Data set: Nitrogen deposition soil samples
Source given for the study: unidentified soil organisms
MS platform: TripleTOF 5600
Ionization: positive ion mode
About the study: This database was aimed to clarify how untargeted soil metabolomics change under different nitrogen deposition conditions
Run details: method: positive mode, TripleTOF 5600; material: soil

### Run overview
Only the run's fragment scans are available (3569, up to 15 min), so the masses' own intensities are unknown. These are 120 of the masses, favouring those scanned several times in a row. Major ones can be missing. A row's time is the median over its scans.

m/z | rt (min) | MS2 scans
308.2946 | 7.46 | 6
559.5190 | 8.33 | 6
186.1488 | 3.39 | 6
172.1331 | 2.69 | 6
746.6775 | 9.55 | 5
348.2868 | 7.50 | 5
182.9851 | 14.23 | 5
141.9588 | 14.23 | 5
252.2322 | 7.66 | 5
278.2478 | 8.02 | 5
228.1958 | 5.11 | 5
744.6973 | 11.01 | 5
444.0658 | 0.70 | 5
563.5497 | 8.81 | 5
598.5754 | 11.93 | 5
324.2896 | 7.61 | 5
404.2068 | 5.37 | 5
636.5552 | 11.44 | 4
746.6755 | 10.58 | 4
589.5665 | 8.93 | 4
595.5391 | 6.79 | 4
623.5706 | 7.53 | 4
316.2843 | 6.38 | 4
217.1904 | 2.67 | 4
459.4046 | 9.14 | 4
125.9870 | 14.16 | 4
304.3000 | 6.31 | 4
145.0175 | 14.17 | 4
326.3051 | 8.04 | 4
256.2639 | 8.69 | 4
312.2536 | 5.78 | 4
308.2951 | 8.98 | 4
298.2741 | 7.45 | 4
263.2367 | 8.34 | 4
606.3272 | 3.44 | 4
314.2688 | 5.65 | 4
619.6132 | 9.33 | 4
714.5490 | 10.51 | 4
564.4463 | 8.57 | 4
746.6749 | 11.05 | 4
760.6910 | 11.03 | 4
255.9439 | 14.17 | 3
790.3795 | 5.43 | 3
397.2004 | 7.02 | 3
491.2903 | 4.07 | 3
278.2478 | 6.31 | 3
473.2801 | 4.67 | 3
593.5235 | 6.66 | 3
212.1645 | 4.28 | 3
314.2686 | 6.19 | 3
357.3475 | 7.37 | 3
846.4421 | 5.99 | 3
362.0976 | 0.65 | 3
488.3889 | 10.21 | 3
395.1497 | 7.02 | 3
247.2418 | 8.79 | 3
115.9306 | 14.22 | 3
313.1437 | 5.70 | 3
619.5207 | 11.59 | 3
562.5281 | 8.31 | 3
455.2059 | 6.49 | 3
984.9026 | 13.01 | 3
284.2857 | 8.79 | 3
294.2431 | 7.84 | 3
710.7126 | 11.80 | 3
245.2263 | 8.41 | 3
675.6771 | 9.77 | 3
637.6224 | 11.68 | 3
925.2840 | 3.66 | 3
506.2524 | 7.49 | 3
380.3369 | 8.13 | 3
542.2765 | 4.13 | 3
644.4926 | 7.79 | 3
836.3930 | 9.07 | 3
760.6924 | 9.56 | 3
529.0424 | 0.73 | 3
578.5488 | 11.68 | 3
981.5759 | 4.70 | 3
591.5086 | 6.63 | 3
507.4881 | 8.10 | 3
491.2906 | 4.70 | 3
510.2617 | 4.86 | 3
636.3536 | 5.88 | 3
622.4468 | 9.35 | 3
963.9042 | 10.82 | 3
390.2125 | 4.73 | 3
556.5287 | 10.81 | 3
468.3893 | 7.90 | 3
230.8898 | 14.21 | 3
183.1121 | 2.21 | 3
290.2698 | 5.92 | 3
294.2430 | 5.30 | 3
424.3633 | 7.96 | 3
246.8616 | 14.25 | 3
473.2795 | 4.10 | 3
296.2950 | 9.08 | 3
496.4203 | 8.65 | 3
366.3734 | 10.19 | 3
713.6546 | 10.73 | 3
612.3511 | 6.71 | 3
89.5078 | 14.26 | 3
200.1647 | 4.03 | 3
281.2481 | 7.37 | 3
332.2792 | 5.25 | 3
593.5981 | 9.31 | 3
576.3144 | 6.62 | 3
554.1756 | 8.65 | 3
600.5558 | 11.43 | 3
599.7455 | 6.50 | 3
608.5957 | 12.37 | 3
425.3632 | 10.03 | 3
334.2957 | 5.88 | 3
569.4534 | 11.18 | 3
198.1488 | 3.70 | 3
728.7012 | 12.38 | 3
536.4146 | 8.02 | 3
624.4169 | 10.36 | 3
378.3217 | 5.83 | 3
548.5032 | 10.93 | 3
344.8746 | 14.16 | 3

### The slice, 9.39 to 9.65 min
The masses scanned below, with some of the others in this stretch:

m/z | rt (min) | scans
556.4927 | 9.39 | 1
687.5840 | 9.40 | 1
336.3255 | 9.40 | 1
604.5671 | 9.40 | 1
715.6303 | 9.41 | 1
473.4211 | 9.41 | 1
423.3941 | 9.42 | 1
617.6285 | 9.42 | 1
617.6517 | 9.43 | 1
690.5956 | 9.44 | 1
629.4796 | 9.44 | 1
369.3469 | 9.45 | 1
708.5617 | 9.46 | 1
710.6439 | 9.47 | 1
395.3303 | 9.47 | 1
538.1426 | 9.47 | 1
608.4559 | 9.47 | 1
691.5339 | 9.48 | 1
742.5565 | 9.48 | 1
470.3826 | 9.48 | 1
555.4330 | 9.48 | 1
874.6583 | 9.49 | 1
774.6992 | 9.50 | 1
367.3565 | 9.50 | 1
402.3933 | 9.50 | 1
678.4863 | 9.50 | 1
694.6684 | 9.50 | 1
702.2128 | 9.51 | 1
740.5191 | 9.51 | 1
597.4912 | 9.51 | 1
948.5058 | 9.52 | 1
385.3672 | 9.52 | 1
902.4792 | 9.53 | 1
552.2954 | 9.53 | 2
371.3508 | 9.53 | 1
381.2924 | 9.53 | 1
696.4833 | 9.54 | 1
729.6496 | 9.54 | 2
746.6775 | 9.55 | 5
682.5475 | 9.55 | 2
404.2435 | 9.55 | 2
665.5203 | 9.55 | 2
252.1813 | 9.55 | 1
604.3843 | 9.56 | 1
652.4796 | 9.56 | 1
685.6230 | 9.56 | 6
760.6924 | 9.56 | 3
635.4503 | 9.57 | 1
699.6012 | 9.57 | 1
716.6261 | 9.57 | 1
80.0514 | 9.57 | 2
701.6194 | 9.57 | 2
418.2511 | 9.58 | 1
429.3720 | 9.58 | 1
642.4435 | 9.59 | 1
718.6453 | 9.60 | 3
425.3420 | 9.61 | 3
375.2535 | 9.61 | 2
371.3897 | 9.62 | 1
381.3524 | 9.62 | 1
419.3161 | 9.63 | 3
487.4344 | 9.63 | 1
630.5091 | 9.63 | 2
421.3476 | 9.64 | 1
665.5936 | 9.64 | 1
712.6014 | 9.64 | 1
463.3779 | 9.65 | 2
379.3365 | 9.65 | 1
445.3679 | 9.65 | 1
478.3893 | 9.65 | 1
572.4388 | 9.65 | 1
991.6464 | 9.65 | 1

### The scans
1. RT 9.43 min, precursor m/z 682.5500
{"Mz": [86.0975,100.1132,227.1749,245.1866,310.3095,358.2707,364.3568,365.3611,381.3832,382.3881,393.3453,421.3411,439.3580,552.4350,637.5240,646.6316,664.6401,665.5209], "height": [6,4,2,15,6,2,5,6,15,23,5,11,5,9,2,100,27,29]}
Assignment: Ion formula probably C37H72N5O6+. This ion alone may not settle the call.

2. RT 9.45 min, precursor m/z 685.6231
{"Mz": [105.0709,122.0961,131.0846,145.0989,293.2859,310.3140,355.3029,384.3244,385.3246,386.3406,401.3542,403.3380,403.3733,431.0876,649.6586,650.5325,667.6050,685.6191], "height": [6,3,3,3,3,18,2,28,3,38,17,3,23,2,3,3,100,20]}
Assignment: Ion formula C44H81N2O3+; adduct and structure open. A better scan would help confirm this.

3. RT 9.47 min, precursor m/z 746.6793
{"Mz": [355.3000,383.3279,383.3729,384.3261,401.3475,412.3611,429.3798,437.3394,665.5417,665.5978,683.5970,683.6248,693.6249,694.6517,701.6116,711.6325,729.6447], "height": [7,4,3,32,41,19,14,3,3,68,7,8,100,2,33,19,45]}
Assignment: Ion formula probably C46H88N3O4+. This ion alone may not settle the call. (p = 0.68).
Fragment ions: 355.3000: C25H39O+; 384.3261: C26H42NO+; 665.5978: C44H77N2O2+; 693.6249: C46H81N2O2+ (loss of 2 H2O + NH3); 701.6116: C44H81N2O4+ (loss of C2H7N); 711.6325: C46H83N2O3+ (loss of H2O + NH3); 729.6447: C46H85N2O4+ (loss of NH3)

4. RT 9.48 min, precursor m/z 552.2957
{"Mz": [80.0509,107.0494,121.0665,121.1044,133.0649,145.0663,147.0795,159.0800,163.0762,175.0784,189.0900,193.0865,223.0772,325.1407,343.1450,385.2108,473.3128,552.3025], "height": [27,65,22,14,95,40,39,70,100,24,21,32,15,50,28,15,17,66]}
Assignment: Low-mass fragments fit 80.0509 C5H6N+. Ranked ion formulas (unconfirmed): C27H47NNaO7S+, score 0.14.

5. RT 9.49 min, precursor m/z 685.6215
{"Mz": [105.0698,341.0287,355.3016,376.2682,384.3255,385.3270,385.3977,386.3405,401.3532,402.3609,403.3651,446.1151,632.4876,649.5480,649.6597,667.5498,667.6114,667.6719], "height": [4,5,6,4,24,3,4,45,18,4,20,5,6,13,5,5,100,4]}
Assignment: Likely formula C44H80N2O3 ([M+H]+, ion C44H81N2O3+). (p = 0.85).
Fragment ions: 105.0698: C8H9+; 355.3016: C25H39O+; 384.3255: C26H42NO+; 386.3405: C26H44NO+; 401.3532: C26H45N2O+; 403.3651: C26H47N2O+; 667.6114: C44H79N2O2+ (loss of H2O)
Structure candidates for C44H80N2O3 [M+H]+, most likely first: CCCCCCCCCCCCCCCCCC(=O)NCc1cccc(CNC(=O)CCCCCCCCCCC(O)CCCCCC)c1, p=0.23; CCCCCCCCCCCCCCCCCC(=O)NCc1cccc(CNC(=O)CCCCCCCCCCCCCCCCCO)c1 (in silico), p=0.03; none of these, p=0.74

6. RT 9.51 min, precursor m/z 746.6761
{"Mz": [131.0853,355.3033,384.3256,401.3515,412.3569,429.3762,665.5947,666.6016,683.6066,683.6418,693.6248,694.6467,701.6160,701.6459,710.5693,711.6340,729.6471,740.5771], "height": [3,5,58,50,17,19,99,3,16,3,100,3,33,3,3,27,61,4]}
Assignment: Ion formula probably C46H88N3O4+. This ion alone may not settle the call. (p = 0.69).
Fragment ions: 401.3515: C26H45N2O+; 412.3569: C23H46N3O3+; 429.3762: C29H49O2+; 665.5947: C44H77N2O2+; 683.6066: C44H79N2O3+; 693.6248: C46H81N2O2+ (loss of 2 H2O + NH3); 701.6160: C44H81N2O4+ (loss of C2H7N); 711.6340: C46H83N2O3+ (loss of H2O + NH3); 729.6471: C46H85N2O4+ (loss of NH3)

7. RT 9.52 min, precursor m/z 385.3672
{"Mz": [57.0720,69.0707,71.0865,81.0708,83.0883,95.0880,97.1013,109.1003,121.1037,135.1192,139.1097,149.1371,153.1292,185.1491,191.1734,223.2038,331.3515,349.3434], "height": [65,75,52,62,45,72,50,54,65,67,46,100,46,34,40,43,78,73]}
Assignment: Ion formula C24H49O3+; adduct and structure open. A better scan would help confirm this. Much of the strong signal is not assigned to this ion.

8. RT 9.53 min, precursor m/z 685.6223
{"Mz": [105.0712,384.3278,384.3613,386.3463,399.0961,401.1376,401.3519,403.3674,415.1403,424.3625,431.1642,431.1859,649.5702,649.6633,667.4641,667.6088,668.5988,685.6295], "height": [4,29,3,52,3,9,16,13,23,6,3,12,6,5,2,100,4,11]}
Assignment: Likely formula C44H80N2O3 ([M+H]+, ion C44H81N2O3+). (p = 0.85).
Fragment ions: 105.0712: C8H9+; 384.3278: C26H42NO+; 401.3519: C26H45N2O+; 403.3674: C26H47N2O+; 667.6088: C44H79N2O2+ (loss of H2O); 685.6295: C44H81N2O3+ (precursor)
Structure candidates for C44H80N2O3 [M+H]+, most likely first: CCCCCCCCCCCCCCCCCC(=O)NCc1cccc(CNC(=O)CCCCCCCCCCC(O)CCCCCC)c1, p=0.22; CCCCCCCCCCCCCCCCCC(=O)NCc1cccc(CNC(=O)CCCCCCCCCCCCCCCCCO)c1 (in silico), p=0.03; none of these, p=0.75

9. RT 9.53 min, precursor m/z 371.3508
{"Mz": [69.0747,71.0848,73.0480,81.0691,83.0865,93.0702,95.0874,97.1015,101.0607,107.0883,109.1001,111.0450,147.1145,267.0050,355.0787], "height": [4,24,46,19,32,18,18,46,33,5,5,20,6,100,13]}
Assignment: Ion formula probably C23H47O3+. A better scan would help confirm this.

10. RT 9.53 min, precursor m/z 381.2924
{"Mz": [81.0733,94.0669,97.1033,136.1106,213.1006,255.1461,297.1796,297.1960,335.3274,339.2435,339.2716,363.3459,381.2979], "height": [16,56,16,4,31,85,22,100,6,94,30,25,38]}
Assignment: Precursor loses C3H6 to 339.2435. Ranked ion formulas (unconfirmed): C25H37N2O+, score 0.11.

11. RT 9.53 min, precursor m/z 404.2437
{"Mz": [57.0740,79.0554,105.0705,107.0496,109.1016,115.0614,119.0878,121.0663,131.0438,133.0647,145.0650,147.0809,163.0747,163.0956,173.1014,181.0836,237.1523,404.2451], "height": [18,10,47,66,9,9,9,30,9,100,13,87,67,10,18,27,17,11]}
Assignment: Likely formula C23H33NO5 ([M+H]+, ion C23H34NO5+). (p = 0.87).
Fragment ions: 79.0554: C6H7+; 105.0705: C8H9+; 107.0496: C7H7O+; 109.1016: C8H13+; 121.0663: C8H9O+; 133.0647: C9H9O+; 145.0650: C10H9O+; 147.0809: C10H11O+; 163.0747: C10H11O2+; 163.0956: C7H15O4+; 404.2451: C23H34NO5+ (precursor)

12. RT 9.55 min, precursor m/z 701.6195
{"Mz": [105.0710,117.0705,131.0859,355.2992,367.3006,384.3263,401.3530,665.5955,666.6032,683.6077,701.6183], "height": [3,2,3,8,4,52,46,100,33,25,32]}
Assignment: Tentatively CCCCCCC(O)CCCCCCCCCCC(=O)NCc1cccc(CNC(=O)CCCCCCCCCCC(O)CCCCCC)c1 or a related isomer (C44H80N2O4, [M+H]+). (p = 0.55).
Fragment ions: 355.2992: C25H39O+; 367.3006: C26H39O+; 384.3263: C26H42NO+; 401.3530: C26H45N2O+; 665.5955: C44H77N2O2+ (loss of 2 H2O); 683.6077: C44H79N2O3+ (loss of H2O); 701.6183: C44H81N2O4+ (precursor)

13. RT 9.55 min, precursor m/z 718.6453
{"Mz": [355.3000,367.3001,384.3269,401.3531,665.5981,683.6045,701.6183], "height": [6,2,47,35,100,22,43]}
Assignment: Likely formula C44H80N2O4 ([M+NH4]+, ion C44H84N3O4+). (p = 0.72).
Fragment ions: 355.3000: C25H39O+; 384.3269: C26H42NO+; 401.3531: C26H45N2O+; 665.5981: C44H77N2O2+ (loss of 2 H2O + NH3); 683.6045: C44H79N2O3+ (loss of H2O + NH3); 701.6183: C44H81N2O4+ (loss of NH3)

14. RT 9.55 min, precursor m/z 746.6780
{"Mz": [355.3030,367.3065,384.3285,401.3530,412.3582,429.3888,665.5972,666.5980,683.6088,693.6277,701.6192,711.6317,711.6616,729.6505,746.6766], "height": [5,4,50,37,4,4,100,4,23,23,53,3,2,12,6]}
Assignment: Ion formula probably C46H88N3O4+. This ion alone may not settle the call. (p = 0.68).
Fragment ions: 384.3285: C26H42NO+; 401.3530: C26H45N2O+; 665.5972: C44H77N2O2+; 683.6088: C44H79N2O3+; 693.6277: C46H81N2O2+ (loss of 2 H2O + NH3); 701.6192: C44H81N2O4+ (loss of C2H7N); 729.6505: C46H85N2O4+ (loss of NH3); 746.6766: C46H88N3O4+ (precursor)

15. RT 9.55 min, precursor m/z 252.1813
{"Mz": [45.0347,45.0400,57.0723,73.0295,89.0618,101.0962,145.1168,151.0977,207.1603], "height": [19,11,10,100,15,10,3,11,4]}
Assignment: [M+NH4]+ of C11H22O5; best candidate, uncertain: 2-[2-(2-butoxyethoxy)ethoxy]ethyl formate, CCCCOCCOCCOCCOC=O. (p = 0.60).
Fragment ions: 45.0347: C2H5O+; 73.0295: C3H5O2+; 101.0962: C6H13O+; 151.0977: C6H15O4+
Structure candidates for C11H22O5 [M+NH4]+, most likely first: 2-[2-(2-butoxyethoxy)ethoxy]ethyl formate, CCCCOCCOCCOCCOC=O, p=0.60; none of these, p=0.40

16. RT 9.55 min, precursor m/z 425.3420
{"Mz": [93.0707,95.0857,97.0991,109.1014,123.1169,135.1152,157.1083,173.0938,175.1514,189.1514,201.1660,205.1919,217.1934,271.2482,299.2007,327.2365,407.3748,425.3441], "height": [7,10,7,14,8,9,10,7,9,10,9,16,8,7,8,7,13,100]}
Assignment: Ion formula probably C29H45O2+.

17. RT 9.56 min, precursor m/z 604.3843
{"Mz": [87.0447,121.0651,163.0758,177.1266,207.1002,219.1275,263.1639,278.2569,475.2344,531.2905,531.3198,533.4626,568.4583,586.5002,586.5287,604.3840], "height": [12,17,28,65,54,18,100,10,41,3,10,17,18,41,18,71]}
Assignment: [M+NH4]+ of C34H50O8; best candidate, uncertain: Cc1cc(CCC(=O)OCCOCCOCCOC(=O)CCc2cc(C)c(O)c(C(C)(C)C)c2)cc(C(C)(C)C)c1O. (p = 0.53). Likely class: Benzene and substituted derivatives.
Fragment ions: 87.0447: C4H7O2+; 121.0651: C8H9O+; 163.0758: C10H11O2+; 177.1266: C12H17O+; 207.1002: C12H15O3+; 263.1639: C16H23O3+; 475.2344: C26H35O8+; 604.3840: C34H54NO8+ (precursor)
Structure candidates for C34H50O8 [M+NH4]+, most likely first: Cc1cc(CCC(=O)OCCOCCOCCOC(=O)CCc2cc(C)c(O)c(C(C)(C)C)c2)cc(C(C)(C)C)c1O, p=0.53; Cc1cc(O)c(C(C)(C)C)cc1CCC(=O)OCCOCCOCCOC(=O)CCc1cc(C(C)(C)C)c(O)cc1C, p=0.05; none of these, p=0.42

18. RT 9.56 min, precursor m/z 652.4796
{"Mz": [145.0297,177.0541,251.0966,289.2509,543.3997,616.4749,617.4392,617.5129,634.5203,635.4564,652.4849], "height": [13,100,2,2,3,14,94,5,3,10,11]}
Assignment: Tentatively COc1cc(C=CC(=O)OCCCCCCCCCCCCCCCCCCCCCCCC(=O)OCC(O)CO)ccc1O or a related isomer (C37H62O8, [M+NH4]+). (p = 0.52).
Fragment ions: 145.0297: C9H5O2+; 177.0541: C10H9O3+; 617.4392: C37H61O7+ (loss of H2O + NH3); 635.4564: C37H63O8+ (loss of NH3); 652.4849: C37H66NO8+ (precursor)
Structure candidates for C37H62O8 [M+NH4]+, most likely first: COc1cc(C=CC(=O)OCCCCCCCCCCCCCCCCCCCCCCCC(=O)OCC(O)CO)ccc1O, p=0.23; COc1cc(C=CC(=O)OCC(O)COC(=O)CCCCCCCCCCCCCCCCCCCCCCCO)ccc1O (in silico), p=0.07; none of these, p=0.70

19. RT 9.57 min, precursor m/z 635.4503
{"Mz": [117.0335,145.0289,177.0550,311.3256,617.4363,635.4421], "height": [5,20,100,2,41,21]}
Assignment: Elutes with scan 18, and the two masses fit one molecule, C37H62O8, as [M+NH4]+ there and [M+H]+ here. Tentatively COc1cc(C=CC(=O)OCCCCCCCCCCCCCCCCCCCCCCCC(=O)OCC(O)CO)ccc1O or a related isomer (C37H62O8, [M+H]+). (p = 0.51).
Fragment ions: 117.0335: C8H5O+; 145.0289: C9H5O2+; 177.0550: C10H9O3+; 617.4363: C37H61O7+ (loss of H2O)
Structure candidates for C37H62O8 [M+H]+, most likely first: COc1cc(C=CC(=O)OCCCCCCCCCCCCCCCCCCCCCCCC(=O)OCC(O)CO)ccc1O, p=0.36; COc1cc(C=CC(=O)OCC(O)COC(=O)CCCCCCCCCCCCCCCCCCCCCCCO)ccc1O (in silico), p=0.04; none of these, p=0.60

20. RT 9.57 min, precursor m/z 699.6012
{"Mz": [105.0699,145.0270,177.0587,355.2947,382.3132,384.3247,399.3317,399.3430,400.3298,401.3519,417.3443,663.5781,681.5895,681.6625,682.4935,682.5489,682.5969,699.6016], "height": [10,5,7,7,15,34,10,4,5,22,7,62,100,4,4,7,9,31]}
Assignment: Precursor loses H2O to 681.5895, 2 H2O to 663.5781. Low-mass fragments fit 105.0699 C8H9+. Ranked ion formulas (unconfirmed): C44H79N2O4+, score 0.14.

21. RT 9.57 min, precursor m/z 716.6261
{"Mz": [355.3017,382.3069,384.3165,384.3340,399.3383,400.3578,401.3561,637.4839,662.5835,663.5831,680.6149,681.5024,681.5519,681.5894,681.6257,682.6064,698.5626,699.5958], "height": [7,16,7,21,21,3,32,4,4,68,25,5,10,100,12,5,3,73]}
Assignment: Precursor loses NH3 to 699.5958, H2O + NH3 to 681.5894. Ranked ion formulas (unconfirmed): C44H82N3O4+, score 0.16.

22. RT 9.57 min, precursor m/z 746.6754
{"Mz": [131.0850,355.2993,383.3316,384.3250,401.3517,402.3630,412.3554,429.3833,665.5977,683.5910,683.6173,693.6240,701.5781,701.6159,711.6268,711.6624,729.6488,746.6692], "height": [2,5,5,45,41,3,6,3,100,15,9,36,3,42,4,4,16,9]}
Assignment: Ion formula probably C46H88N3O4+. This ion alone may not settle the call. (p = 0.69).
Fragment ions: 355.2993: C25H39O+; 383.3316: C27H43O+; 401.3517: C26H45N2O+; 412.3554: C23H46N3O3+; 665.5977: C44H77N2O2+; 693.6240: C46H81N2O2+ (loss of 2 H2O + NH3); 701.6159: C44H81N2O4+ (loss of C2H7N); 729.6488: C46H85N2O4+ (loss of NH3); 746.6692: C46H88N3O4+ (precursor)

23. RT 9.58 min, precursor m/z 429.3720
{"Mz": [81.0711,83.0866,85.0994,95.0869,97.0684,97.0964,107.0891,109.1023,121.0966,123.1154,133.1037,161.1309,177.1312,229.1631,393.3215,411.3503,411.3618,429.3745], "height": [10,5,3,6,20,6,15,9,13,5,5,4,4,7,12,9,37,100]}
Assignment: Ion formula C29H49O2+; adduct and structure open.

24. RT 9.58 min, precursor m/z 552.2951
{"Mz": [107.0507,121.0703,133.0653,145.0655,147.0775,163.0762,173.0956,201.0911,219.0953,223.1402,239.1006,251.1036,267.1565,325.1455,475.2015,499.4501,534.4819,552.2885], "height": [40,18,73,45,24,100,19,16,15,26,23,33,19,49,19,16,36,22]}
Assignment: Ion formula probably C32H42NO7+. (p = 0.80).
Fragment ions: 107.0507: C7H7O+; 133.0653: C9H9O+; 145.0655: C10H9O+; 163.0762: C10H11O2+; 173.0956: C12H13O+; 201.0911: C13H13O2+; 251.1036: C17H15O2+; 267.1565: C15H23O4+; 325.1455: C20H21O4+; 552.2885: C32H42NO7+ (precursor)

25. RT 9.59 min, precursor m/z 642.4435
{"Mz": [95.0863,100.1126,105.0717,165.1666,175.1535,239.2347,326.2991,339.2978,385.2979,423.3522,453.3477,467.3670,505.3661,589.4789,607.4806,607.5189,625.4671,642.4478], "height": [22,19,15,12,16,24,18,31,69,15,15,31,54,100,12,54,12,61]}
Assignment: Low-mass fragments fit 100.1126 C6H14N+, 95.0863 C7H11+.

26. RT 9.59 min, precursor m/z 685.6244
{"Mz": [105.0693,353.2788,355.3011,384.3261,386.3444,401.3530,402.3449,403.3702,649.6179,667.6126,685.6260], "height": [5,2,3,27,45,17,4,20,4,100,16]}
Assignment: Likely formula C44H80N2O3 ([M+H]+, ion C44H81N2O3+). (p = 0.88).
Fragment ions: 105.0693: C8H9+; 384.3261: C26H42NO+; 386.3444: C26H44NO+; 401.3530: C26H45N2O+; 403.3702: C26H47N2O+; 667.6126: C44H79N2O2+ (loss of H2O); 685.6260: C44H81N2O3+ (precursor)
Structure candidates for C44H80N2O3 [M+H]+, most likely first: CCCCCCCCCCCCCCCCCC(=O)NCc1cccc(CNC(=O)CCCCCCCCCCC(O)CCCCCC)c1, p=0.23; CCCCCCCCCCCCCCCCCC(=O)NCc1cccc(CNC(=O)CCCCCCCCCCCCCCCCCO)c1 (in silico), p=0.03; none of these, p=0.74

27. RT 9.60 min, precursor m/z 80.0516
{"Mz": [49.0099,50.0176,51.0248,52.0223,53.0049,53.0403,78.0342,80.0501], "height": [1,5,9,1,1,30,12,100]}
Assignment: Ion formula C5H6N+; adduct and structure open.

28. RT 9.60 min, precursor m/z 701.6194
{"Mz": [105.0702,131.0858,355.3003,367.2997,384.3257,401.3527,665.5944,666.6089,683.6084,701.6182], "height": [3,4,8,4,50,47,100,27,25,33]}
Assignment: Tentatively CCCCCCC(O)CCCCCCCCCCC(=O)NCc1cccc(CNC(=O)CCCCCCCCCCC(O)CCCCCC)c1 or a related isomer (C44H80N2O4, [M+H]+). (p = 0.55). Likely class: Fatty Acyls.
Fragment ions: 355.3003: C25H39O+; 384.3257: C26H42NO+; 401.3527: C26H45N2O+; 665.5944: C44H77N2O2+ (loss of 2 H2O); 683.6084: C44H79N2O3+ (loss of H2O); 701.6182: C44H81N2O4+ (precursor)

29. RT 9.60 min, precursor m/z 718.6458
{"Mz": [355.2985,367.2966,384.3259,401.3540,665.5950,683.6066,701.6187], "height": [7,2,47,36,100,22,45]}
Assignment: Likely formula C44H80N2O4 ([M+NH4]+, ion C44H84N3O4+). (p = 0.72).
Fragment ions: 384.3259: C26H42NO+; 401.3540: C26H45N2O+; 665.5950: C44H77N2O2+ (loss of 2 H2O + NH3); 683.6066: C44H79N2O3+ (loss of H2O + NH3); 701.6187: C44H81N2O4+ (loss of NH3)

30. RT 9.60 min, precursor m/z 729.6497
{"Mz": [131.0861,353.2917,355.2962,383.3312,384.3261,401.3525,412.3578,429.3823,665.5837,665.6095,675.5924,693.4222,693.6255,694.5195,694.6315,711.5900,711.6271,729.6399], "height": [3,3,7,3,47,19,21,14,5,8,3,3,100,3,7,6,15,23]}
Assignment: Likely formula C46H84N2O4 ([M+H]+, ion C46H85N2O4+). (p = 0.71).
Fragment ions: 384.3261: C26H42NO+; 401.3525: C26H45N2O+; 412.3578: C28H46NO+; 429.3823: C28H49N2O+; 665.5837: C45H77O3+; 693.6255: C46H81N2O2+ (loss of 2 H2O)

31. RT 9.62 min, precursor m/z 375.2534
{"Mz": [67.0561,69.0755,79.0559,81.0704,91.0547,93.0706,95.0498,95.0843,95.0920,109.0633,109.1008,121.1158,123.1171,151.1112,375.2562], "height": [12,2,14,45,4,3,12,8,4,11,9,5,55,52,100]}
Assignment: Ion formula C23H35O4+; adduct and structure open. (p = 0.98).
Fragment ions: 81.0704: C6H9+; 91.0547: C7H7+; 93.0706: C7H9+; 95.0498: C6H7O+; 95.0843: C7H11+; 109.0633: C7H9O+; 109.1008: C8H13+; 123.1171: C9H15+; 151.1112: C10H15O+; 375.2562: C23H35O4+ (precursor)

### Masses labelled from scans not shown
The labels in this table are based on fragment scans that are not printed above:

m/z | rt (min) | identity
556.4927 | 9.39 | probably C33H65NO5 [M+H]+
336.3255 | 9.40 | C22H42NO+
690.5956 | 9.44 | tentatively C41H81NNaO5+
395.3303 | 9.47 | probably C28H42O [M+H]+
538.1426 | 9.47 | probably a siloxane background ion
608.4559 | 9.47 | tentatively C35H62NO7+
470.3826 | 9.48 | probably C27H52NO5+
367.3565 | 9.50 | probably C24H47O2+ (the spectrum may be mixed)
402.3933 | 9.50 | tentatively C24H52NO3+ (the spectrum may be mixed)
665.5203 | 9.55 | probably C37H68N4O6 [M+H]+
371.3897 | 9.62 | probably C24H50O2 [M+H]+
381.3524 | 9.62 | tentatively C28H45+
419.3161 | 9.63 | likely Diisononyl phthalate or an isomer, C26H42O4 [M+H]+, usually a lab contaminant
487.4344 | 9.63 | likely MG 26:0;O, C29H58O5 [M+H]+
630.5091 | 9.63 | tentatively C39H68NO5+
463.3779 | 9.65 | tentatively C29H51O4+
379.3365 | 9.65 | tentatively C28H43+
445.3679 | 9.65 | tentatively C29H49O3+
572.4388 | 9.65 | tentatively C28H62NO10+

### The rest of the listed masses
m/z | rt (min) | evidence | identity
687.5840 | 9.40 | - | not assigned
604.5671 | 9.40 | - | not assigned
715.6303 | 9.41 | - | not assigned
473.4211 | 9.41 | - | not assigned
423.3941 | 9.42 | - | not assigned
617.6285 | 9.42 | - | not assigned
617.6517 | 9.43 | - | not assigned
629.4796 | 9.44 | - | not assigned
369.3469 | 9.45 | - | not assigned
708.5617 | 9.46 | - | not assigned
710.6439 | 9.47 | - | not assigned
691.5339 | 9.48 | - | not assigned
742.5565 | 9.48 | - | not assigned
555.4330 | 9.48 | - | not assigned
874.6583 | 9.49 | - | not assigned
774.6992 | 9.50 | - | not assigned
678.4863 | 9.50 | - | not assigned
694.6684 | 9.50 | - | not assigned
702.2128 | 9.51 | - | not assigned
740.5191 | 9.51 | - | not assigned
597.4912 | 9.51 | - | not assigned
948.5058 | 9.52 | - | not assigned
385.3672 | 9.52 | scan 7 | probably C24H49O3+ (the spectrum may be mixed)
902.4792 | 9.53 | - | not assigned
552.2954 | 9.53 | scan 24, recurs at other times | tentatively C32H42NO7+ (perhaps background, or a peak's tail)
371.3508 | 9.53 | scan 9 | tentatively C23H47O3+
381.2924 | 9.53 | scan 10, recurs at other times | not assigned (perhaps background, or a peak's tail)
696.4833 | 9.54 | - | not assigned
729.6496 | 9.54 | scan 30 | probably C46H84N2O4 [M+H]+
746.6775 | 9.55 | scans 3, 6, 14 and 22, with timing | probably [M+NH4]+ of the molecule that gives 729.6496 (C46H84N2O4)
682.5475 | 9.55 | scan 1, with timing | probably [M+NH4]+ of the molecule that gives 665.5203 (C37H68N4O6)
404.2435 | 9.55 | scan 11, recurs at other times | probably C23H33NO5 [M+H]+ (perhaps background, or a peak's tail)
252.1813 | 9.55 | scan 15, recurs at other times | tentatively 2-[2-(2-butoxyethoxy)ethoxy]ethyl formate, C11H22O5 [M+NH4]+, usually a lab contaminant (perhaps background, or a peak's tail)
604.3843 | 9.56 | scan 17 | tentatively Cc1cc(CCC(=O)OCCOCCOCCOC(=O)CCc2cc(C)c(O)c(C(C)(C)C)c2)cc(C(C)(C)C)c1O, C34H50O8 [M+NH4]+, usually a lab contaminant
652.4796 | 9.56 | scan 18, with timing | probably [M+NH4]+ of the molecule that gives 635.4503 (C37H62O8)
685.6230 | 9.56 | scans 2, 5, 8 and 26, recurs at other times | probably C44H80N2O3 [M+H]+ (perhaps background, or a peak's tail)
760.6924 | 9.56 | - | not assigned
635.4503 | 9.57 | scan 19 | tentatively COc1cc(C=CC(=O)OCCCCCCCCCCCCCCCCCCCCCCCC(=O)OCC(O)CO)ccc1O or an isomer, C37H62O8 [M+H]+
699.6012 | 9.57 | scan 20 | not assigned
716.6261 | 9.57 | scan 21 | not assigned
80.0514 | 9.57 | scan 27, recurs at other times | probably C5H6N+ (perhaps background, or a peak's tail)
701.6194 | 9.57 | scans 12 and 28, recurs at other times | tentatively CCCCCCC(O)CCCCCCCCCCC(=O)NCc1cccc(CNC(=O)CCCCCCCCCCC(O)CCCCCC)c1 or an isomer, C44H80N2O4 [M+H]+, usually a lab contaminant (perhaps background, or a peak's tail)
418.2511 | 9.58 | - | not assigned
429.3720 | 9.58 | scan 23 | probably C29H49O2+
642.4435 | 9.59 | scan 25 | not assigned
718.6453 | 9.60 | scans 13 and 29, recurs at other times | probably C44H80N2O4 [M+NH4]+ (perhaps background, or a peak's tail)
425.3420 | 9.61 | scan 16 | tentatively C29H45O2+
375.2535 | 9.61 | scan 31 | C23H35O4+
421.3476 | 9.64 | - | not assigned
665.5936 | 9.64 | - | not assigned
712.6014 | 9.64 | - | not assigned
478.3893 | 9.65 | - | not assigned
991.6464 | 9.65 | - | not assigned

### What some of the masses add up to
- At 9.54 min, 2 masses probably come from one molecule, C46H84N2O4: 729.6496 [M+H]+ and 746.6775 [M+NH4]+.
- At 9.55 min, 2 masses probably come from one molecule, C37H68N4O6: 665.5203 [M+H]+ and 682.5475 [M+NH4]+.
- At 9.57 min, 2 masses probably come from one molecule, tentatively COc1cc(C=CC(=O)OCCCCCCCCCCCCCCCCCCCCCCCC(=O)OCC(O)CO)ccc1O or an isomer (C37H62O8): 635.4503 [M+H]+ and 652.4796 [M+NH4]+.